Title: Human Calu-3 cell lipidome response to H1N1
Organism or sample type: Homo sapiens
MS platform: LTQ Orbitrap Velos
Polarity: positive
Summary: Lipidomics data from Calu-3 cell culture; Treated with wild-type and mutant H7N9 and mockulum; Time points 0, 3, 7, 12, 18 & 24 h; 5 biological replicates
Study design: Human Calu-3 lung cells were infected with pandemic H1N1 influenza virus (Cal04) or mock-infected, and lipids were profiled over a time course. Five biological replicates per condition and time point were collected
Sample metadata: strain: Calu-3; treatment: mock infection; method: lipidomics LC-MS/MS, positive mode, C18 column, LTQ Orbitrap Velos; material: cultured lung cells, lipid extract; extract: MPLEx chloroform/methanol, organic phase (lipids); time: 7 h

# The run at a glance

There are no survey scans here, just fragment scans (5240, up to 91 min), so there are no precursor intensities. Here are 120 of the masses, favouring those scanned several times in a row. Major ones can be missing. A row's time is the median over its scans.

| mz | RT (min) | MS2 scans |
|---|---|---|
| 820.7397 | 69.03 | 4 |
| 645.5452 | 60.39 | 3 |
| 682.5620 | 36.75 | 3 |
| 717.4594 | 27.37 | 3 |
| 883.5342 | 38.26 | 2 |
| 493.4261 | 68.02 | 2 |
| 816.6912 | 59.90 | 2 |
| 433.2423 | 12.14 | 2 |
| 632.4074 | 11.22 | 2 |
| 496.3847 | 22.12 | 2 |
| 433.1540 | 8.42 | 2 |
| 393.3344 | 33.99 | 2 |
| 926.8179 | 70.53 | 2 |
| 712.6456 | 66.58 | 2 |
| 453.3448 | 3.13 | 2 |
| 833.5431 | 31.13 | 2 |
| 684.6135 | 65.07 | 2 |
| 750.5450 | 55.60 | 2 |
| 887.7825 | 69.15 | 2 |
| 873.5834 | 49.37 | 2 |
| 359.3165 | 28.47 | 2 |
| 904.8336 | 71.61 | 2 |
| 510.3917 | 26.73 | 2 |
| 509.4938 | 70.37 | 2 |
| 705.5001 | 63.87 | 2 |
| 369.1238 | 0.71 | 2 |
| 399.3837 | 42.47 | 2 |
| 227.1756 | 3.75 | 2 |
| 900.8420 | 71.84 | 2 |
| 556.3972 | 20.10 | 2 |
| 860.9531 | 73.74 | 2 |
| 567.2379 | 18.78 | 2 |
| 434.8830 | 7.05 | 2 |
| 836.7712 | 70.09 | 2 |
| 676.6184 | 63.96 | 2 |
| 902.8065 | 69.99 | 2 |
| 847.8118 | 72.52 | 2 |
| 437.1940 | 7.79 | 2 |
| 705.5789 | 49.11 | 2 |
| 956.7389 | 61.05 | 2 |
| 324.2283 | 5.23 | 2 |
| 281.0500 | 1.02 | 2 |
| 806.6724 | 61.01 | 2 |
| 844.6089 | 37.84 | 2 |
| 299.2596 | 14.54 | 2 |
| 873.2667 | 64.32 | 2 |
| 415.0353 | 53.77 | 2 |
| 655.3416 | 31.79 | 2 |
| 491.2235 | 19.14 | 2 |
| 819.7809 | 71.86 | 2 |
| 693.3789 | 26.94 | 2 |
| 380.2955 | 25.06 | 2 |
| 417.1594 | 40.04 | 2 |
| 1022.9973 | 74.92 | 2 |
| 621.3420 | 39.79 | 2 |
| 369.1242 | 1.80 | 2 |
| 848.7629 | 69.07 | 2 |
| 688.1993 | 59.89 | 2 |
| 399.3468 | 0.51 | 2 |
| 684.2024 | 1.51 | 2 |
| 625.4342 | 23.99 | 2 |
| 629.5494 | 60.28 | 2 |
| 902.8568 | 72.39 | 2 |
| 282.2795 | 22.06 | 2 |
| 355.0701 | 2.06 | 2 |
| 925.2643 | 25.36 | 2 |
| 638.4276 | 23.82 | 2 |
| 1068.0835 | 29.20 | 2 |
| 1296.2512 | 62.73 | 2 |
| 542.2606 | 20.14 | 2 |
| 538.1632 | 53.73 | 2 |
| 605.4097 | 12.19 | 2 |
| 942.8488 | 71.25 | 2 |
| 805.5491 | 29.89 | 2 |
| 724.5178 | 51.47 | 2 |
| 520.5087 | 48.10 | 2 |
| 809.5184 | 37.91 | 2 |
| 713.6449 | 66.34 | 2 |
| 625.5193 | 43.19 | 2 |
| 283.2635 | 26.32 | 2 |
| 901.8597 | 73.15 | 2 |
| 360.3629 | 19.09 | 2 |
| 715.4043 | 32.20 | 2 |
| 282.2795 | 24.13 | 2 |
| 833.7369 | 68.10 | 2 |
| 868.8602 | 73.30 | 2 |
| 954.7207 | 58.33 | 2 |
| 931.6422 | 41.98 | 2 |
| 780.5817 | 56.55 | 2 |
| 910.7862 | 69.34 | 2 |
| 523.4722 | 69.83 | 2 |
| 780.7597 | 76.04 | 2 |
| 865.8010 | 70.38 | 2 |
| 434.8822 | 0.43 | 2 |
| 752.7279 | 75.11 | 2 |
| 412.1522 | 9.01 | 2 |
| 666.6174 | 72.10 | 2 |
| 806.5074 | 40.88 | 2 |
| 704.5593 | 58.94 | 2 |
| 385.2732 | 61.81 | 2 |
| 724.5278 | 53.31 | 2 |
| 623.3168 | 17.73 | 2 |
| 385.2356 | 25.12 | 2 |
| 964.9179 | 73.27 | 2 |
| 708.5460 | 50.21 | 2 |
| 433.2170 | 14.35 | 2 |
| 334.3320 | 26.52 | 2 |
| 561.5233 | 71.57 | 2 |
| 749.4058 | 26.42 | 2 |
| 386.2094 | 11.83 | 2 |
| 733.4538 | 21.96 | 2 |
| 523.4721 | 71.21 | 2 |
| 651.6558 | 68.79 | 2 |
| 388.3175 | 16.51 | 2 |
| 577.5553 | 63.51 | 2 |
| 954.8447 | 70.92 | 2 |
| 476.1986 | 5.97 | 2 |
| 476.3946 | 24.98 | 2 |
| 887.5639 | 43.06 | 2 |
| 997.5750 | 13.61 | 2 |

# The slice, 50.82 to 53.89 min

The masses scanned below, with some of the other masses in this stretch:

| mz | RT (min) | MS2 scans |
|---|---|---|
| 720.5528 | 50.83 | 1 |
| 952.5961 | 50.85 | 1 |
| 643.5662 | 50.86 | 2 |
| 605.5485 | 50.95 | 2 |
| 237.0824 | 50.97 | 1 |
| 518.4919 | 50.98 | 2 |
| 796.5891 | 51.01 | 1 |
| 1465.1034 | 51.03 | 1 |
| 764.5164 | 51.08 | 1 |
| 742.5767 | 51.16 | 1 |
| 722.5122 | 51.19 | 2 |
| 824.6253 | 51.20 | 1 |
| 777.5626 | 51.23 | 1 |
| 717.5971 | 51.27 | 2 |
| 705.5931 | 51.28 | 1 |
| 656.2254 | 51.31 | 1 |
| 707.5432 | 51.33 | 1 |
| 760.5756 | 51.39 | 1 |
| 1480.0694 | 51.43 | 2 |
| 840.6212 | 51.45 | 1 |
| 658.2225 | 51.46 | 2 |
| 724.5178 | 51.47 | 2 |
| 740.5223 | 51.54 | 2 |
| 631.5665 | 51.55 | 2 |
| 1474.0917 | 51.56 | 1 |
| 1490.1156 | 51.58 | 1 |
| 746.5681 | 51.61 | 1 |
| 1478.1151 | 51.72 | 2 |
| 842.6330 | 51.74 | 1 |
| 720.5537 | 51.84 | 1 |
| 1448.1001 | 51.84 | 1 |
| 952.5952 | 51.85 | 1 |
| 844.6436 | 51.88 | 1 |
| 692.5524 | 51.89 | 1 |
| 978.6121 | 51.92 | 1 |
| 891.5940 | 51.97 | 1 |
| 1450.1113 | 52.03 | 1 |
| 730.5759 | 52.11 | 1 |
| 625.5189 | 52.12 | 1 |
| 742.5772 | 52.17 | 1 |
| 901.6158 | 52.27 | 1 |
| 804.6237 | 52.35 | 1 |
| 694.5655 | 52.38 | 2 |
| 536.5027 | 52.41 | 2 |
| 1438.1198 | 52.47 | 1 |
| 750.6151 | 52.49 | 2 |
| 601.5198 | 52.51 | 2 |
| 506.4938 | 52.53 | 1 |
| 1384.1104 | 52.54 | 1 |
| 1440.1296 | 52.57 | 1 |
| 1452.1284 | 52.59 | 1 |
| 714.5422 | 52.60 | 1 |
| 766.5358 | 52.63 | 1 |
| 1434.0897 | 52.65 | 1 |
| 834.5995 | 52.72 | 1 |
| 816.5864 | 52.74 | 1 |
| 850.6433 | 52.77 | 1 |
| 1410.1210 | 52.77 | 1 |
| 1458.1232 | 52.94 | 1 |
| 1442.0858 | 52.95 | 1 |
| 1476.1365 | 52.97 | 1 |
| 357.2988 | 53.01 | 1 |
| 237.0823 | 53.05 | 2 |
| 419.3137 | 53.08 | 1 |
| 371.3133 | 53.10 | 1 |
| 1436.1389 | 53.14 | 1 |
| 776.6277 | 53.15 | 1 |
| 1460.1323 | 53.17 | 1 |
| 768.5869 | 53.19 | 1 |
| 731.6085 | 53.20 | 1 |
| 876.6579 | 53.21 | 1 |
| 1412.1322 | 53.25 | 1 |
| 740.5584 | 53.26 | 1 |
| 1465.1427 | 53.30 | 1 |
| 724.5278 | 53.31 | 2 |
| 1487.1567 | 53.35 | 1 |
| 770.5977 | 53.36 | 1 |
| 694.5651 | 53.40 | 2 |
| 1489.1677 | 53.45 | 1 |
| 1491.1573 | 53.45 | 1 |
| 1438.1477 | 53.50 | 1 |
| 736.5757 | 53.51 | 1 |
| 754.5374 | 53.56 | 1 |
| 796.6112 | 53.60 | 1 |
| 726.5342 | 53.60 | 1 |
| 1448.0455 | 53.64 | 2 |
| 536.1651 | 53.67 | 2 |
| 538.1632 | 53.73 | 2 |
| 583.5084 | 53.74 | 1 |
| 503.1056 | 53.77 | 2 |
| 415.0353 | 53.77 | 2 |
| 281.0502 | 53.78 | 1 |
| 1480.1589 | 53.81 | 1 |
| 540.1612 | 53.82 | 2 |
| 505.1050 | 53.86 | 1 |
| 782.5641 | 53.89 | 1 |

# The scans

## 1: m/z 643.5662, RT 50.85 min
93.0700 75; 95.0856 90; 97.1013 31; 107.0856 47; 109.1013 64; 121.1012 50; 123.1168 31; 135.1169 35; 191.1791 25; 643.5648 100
Best ion formula, uncertain: C42H75O4+.
Fragment ions: m/z 643.5648 C42H75O4+ precursor; m/z 191.1791 C14H23+; m/z 135.1169 C10H15+; m/z 123.1168 C9H15+; m/z 121.1012 C9H13+; m/z 109.1013 C8H13+; m/z 107.0856 C8H11+; m/z 97.1013 C7H13+; m/z 95.0856 C7H11+; m/z 93.0700 C7H9+

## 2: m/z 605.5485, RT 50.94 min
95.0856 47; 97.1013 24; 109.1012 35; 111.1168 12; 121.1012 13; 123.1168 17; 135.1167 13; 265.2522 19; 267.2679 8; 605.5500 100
The ion is C39H73O4+.
Fragment ions: m/z 605.5500 C39H73O4+ precursor; m/z 267.2679 C18H35O+; m/z 265.2522 C18H33O+; m/z 135.1167 C10H15+; m/z 123.1168 C9H15+; m/z 121.1012 C9H13+; m/z 111.1168 C8H15+; m/z 109.1012 C8H13+; m/z 97.1013 C7H13+; m/z 95.0856 C7H11+

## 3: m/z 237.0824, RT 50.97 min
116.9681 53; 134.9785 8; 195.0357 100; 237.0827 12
Likely inorganic or metal-containing ion.

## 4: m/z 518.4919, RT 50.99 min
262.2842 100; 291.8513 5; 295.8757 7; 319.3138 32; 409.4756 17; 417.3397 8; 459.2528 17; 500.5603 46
The ion is C34H64NO2+. This scan alone may not settle the call. Some main peaks are unassigned, so the spectrum may be mixed.

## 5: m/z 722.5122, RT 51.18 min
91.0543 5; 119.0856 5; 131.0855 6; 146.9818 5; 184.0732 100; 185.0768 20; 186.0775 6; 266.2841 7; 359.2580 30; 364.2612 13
The ion is C41H73NO7P+. Likely class: Glycerophospholipids.
Fragment ions: m/z 364.2612 C18H39NO4P+; m/z 359.2580 C23H35O3+; m/z 266.2841 C18H36N+; m/z 184.0732 C5H15NO4P+; m/z 131.0855 C10H11+; m/z 119.0856 C9H11+; m/z 91.0543 C7H7+

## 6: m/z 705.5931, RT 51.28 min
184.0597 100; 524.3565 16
Best ion formula, uncertain: C39H82N2O6P+. This scan alone may not settle the call.

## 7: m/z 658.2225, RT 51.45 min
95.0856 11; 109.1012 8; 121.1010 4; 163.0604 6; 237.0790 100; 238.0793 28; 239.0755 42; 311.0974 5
Fragments with one fitting formula: 109.1012 C8H13+, 95.0856 C7H11+. Formula: undetermined. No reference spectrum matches.

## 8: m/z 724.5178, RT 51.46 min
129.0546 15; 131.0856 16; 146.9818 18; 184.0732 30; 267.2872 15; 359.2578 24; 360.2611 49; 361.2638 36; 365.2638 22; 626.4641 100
Fragments with one fitting formula: 131.0856 C10H11+, 129.0546 C6H9O3+. Formula: undetermined. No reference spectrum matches.

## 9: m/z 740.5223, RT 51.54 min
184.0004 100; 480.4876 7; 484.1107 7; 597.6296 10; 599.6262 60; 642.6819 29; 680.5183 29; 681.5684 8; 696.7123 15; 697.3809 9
Best ion formula, uncertain: C41H75NO8P+.

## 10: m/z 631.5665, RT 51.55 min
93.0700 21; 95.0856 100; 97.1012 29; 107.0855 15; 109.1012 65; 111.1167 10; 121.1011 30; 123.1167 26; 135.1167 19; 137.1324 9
Best ion formula, uncertain: C41H75O4+.
Fragment ions: m/z 137.1324 C10H17+; m/z 135.1167 C10H15+; m/z 123.1167 C9H15+; m/z 121.1011 C9H13+; m/z 111.1167 C8H15+; m/z 109.1012 C8H13+; m/z 107.0855 C8H11+; m/z 97.1012 C7H13+; m/z 95.0856 C7H11+; m/z 93.0700 C7H9+

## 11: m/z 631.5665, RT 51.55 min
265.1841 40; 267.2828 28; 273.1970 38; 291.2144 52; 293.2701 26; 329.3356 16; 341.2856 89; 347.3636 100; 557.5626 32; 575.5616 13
The ion is C41H75O4+. This scan alone may not settle the call.

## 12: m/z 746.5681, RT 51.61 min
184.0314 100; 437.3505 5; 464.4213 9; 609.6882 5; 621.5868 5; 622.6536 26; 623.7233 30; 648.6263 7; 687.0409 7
A weak lead: PE 36:1, C41H80NO8P, [M+H]+. This scan alone may not settle the call.
Fragment ions: m/z 464.4213 C26H59NO3P+

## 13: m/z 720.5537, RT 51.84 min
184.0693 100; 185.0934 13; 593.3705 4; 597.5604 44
Best ion formula, uncertain: C39H79NO8P+.

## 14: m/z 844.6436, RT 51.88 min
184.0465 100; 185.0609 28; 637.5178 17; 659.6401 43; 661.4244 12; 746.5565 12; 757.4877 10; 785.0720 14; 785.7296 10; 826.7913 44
Best ion formula, uncertain: C47H91NO9P+. This scan alone may not settle the call.

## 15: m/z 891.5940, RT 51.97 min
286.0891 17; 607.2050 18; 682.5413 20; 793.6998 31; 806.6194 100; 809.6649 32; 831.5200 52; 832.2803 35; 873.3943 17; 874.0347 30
Best ion formula, uncertain: C47H88O13P+. This ion alone may not settle the call. Some main peaks are unassigned, so the spectrum may be mixed.

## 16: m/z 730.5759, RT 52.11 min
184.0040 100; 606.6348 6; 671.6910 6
Best ion formula, uncertain: C41H81NO7P+. This scan alone may not settle the call.

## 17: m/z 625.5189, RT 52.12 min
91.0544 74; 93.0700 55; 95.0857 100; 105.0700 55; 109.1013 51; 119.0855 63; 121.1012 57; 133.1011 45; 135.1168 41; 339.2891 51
C41H69O4+; most likely C41H70O5 as [M+H-H2O]+. No structure assigned. Likely class: Glycerolipids.
Fragment ions: m/z 339.2891 C21H39O3+; m/z 135.1168 C10H15+; m/z 133.1011 C10H13+; m/z 121.1012 C9H13+; m/z 119.0855 C9H11+; m/z 109.1013 C8H13+; m/z 105.0700 C8H9+; m/z 95.0857 C7H11+; m/z 93.0700 C7H9+; m/z 91.0544 C7H7+

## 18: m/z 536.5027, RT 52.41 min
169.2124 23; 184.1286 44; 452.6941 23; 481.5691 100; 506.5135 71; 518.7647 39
Likely inorganic or metal-containing ion.

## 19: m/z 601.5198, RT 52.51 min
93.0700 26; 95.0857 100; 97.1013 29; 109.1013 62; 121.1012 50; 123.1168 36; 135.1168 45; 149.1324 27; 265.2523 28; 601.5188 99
C39H69O4+; most likely C39H70O5 as [M+H-H2O]+. No structure assigned.
Fragment ions: m/z 601.5188 C39H69O4+ precursor; m/z 265.2523 C18H33O+; m/z 149.1324 C11H17+; m/z 135.1168 C10H15+; m/z 123.1168 C9H15+; m/z 121.1012 C9H13+; m/z 109.1013 C8H13+; m/z 97.1013 C7H13+; m/z 95.0857 C7H11+; m/z 93.0700 C7H9+

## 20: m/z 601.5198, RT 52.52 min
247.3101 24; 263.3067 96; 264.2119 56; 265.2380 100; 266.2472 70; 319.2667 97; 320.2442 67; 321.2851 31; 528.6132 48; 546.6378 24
Best ion formula, uncertain: C39H69O4+. Some main peaks are unassigned, so the spectrum may be mixed.

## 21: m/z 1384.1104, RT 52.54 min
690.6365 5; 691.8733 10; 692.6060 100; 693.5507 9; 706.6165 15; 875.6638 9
The ion is C76H157N2O14P2+. This ion alone may not settle the call. Some main peaks are unassigned, so the spectrum may be mixed.

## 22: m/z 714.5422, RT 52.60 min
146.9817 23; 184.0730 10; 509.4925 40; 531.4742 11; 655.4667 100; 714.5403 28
Probably PC O-30:0, C38H78NO7P, as [M+Na]+.
Fragment ions: m/z 714.5403 C38H78NNaO7P+ precursor; m/z 655.4667 C35H69NaO7P+ (C3H9N lost); m/z 531.4742 C33H64NaO3+ (C5H14NO4P lost); m/z 509.4925 C33H65O3+; m/z 146.9817 C2H5NaO4P+

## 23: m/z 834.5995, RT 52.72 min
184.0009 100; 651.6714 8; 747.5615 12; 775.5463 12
A weak lead: PC 40:6, C48H84NO8P, [M+H]+. This scan alone may not settle the call.
Fragment ions: m/z 184.0009 C3H7NO6P+

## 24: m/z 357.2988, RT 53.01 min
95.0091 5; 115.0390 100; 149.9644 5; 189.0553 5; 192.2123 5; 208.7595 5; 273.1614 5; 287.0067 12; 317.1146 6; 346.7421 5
Best ion formula, uncertain: C21H41O4+. This scan alone may not settle the call.
Fragment ions: m/z 115.0390 C5H7O3+

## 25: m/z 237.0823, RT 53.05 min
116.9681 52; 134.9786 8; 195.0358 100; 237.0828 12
Likely inorganic or metal-containing ion.

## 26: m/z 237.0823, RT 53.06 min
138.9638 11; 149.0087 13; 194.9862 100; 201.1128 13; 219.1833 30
Likely inorganic or metal-containing ion. This scan alone may not settle the call.

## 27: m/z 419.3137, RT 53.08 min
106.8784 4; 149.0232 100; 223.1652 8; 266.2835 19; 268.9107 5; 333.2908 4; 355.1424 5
Best ion formula, uncertain: C24H44NaO4+.

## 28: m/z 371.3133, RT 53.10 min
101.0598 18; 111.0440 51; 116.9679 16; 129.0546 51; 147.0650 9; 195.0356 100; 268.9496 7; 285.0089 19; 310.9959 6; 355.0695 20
Fragments with one fitting formula: 129.0546 C6H9O3+, 111.0440 C6H7O2+, 101.0598 C5H9O2+. Formula: undetermined. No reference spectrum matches.

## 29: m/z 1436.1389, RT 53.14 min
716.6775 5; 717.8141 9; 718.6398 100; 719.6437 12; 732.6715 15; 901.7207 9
Best ion formula, uncertain: C80H161N2O14P2+. This ion alone may not settle the call. Some main peaks are unassigned, so the spectrum may be mixed.

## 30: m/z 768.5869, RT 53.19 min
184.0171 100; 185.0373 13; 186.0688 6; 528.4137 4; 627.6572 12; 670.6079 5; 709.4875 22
Best ion formula, uncertain: C44H83NO7P+. This scan alone may not settle the call.

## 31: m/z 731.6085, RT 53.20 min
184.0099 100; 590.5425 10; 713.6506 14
Best ion formula, uncertain: C41H84N2O6P+. This scan alone may not settle the call.

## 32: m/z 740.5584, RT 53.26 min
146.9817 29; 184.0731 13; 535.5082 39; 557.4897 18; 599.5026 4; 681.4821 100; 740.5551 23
A weak lead: PC O-32:1, C40H80NO7P, [M+Na]+.
Fragment ions: m/z 740.5551 C40H80NNaO7P+ precursor; m/z 681.4821 C37H71NaO7P+ (C3H9N lost); m/z 557.4897 C35H66NaO3+ (C5H14NO4P lost); m/z 146.9817 C2H5NaO4P+

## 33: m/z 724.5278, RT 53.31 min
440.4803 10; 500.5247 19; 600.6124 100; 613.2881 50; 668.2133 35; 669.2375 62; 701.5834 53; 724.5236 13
Best ion formula, uncertain: C41H75NO7P+.

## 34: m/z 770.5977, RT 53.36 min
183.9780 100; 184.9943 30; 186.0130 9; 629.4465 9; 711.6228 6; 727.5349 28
Best ion formula, uncertain: C44H83NO7P+. The selected precursor is its M+2 isotope peak.

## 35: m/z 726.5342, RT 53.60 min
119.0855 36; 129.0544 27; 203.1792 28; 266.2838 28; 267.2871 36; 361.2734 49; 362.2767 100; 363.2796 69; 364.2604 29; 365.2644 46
Fragments with one fitting formula: 129.0544 C6H9O3+, 119.0855 C9H11+. Formula: undetermined. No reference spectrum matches.

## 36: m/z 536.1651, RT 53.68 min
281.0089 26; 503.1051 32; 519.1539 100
Likely siloxane background ion. This scan alone may not settle the call.

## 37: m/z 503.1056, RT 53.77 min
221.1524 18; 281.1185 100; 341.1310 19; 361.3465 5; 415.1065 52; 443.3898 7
Likely siloxane background ion. This scan alone may not settle the call.

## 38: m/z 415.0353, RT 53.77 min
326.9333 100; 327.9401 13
Likely inorganic or metal-containing ion.

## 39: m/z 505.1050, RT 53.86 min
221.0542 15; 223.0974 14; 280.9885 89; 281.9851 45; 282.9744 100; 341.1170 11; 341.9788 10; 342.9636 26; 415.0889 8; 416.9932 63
Likely siloxane background ion. This scan alone may not settle the call.

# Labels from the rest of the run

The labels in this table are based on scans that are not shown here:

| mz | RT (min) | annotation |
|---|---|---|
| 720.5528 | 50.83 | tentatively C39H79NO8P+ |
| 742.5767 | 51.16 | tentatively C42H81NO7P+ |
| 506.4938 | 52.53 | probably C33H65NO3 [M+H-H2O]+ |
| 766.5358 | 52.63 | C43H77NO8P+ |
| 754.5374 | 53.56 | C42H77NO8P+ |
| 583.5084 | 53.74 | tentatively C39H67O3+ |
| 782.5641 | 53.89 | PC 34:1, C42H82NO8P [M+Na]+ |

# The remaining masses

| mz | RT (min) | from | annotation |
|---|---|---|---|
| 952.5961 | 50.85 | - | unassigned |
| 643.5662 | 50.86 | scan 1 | tentatively C42H75O4+ |
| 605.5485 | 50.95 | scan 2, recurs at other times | C39H73O4+ (perhaps background, or a peak's tail) |
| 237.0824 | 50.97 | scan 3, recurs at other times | probably an inorganic or metal-containing ion (perhaps background, or a peak's tail) |
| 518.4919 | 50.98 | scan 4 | probably C34H64NO2+ (the spectrum may be mixed) |
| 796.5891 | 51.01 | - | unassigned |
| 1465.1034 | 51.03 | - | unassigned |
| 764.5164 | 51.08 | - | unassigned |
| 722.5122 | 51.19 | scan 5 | C41H73NO7P+ |
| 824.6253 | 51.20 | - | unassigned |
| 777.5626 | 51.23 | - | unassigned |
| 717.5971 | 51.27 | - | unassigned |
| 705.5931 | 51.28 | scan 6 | tentatively C39H82N2O6P+ |
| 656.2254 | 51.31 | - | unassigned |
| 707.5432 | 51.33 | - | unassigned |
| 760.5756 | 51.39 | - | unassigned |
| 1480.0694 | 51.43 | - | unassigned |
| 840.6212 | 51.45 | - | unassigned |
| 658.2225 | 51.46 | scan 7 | unassigned |
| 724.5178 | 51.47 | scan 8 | unassigned |
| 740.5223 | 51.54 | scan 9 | tentatively C41H75NO8P+ |
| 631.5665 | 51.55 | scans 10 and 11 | tentatively C41H75O4+ |
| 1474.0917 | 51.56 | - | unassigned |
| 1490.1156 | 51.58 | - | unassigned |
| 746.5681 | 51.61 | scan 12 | tentatively PE 36:1, C41H80NO8P [M+H]+ |
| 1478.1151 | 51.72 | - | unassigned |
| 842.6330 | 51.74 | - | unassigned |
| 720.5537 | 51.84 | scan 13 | tentatively C39H79NO8P+ |
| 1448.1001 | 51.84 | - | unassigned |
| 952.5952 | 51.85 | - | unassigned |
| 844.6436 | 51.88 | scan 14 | tentatively C47H91NO9P+ |
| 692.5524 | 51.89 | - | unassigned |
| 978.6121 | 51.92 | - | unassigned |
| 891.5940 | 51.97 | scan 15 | tentatively C47H88O13P+ (the spectrum may be mixed) |
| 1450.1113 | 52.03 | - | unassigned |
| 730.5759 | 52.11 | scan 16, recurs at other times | tentatively C41H81NO7P+ (perhaps background, or a peak's tail) |
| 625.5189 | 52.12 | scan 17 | probably C41H70O5 [M+H-H2O]+ |
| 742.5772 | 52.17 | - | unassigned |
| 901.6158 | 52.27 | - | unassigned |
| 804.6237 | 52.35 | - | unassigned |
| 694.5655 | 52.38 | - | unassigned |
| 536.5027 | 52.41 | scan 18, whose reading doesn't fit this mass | unassigned |
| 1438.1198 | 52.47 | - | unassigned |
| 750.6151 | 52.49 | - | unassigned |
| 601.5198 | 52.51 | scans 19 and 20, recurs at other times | probably C39H70O5 [M+H-H2O]+ (perhaps background, or a peak's tail) |
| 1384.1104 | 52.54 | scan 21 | probably C76H157N2O14P2+ (the spectrum may be mixed) |
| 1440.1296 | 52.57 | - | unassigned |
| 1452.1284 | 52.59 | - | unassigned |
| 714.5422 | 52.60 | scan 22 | likely PC O-30:0, C38H78NO7P [M+Na]+ |
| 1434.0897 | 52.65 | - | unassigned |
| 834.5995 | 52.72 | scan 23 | tentatively PC 40:6, C48H84NO8P [M+H]+ |
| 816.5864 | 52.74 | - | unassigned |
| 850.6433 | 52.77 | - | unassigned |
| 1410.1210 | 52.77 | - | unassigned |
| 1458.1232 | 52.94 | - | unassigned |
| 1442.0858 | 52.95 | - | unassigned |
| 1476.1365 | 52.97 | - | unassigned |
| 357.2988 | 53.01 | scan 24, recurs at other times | tentatively C21H41O4+ (perhaps background, or a peak's tail) |
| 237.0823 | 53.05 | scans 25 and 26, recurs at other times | probably an inorganic or metal-containing ion (perhaps background, or a peak's tail) |
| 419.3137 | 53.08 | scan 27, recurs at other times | tentatively C24H44NaO4+ (perhaps background, or a peak's tail) |
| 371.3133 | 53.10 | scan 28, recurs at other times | unassigned (perhaps background, or a peak's tail) |
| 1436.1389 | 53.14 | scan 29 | tentatively C80H161N2O14P2+ (the spectrum may be mixed) |
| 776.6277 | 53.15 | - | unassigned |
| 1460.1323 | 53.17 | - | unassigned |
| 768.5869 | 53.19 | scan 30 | tentatively C44H83NO7P+ |
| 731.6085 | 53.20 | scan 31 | tentatively C41H84N2O6P+ |
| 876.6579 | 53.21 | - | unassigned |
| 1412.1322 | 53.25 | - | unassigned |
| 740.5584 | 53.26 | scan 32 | tentatively PC O-32:1, C40H80NO7P [M+Na]+ |
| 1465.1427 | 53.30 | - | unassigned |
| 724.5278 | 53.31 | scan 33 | tentatively C41H75NO7P+ |
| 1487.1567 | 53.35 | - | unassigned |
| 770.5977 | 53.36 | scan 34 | perhaps an isotope peak of C44H83NO7P+ |
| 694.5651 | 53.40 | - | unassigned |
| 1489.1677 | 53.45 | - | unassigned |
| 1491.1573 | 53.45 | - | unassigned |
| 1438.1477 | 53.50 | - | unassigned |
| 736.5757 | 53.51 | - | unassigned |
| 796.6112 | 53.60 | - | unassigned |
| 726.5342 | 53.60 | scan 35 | unassigned |
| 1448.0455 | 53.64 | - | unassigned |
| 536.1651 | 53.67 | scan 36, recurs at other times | probably a siloxane background ion (perhaps background, or a peak's tail) |
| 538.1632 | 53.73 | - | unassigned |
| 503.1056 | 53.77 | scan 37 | probably a siloxane background ion |
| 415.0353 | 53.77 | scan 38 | probably an inorganic or metal-containing ion |
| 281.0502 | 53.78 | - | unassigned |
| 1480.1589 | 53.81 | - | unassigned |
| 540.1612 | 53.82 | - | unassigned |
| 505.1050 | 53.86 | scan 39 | probably a siloxane background ion |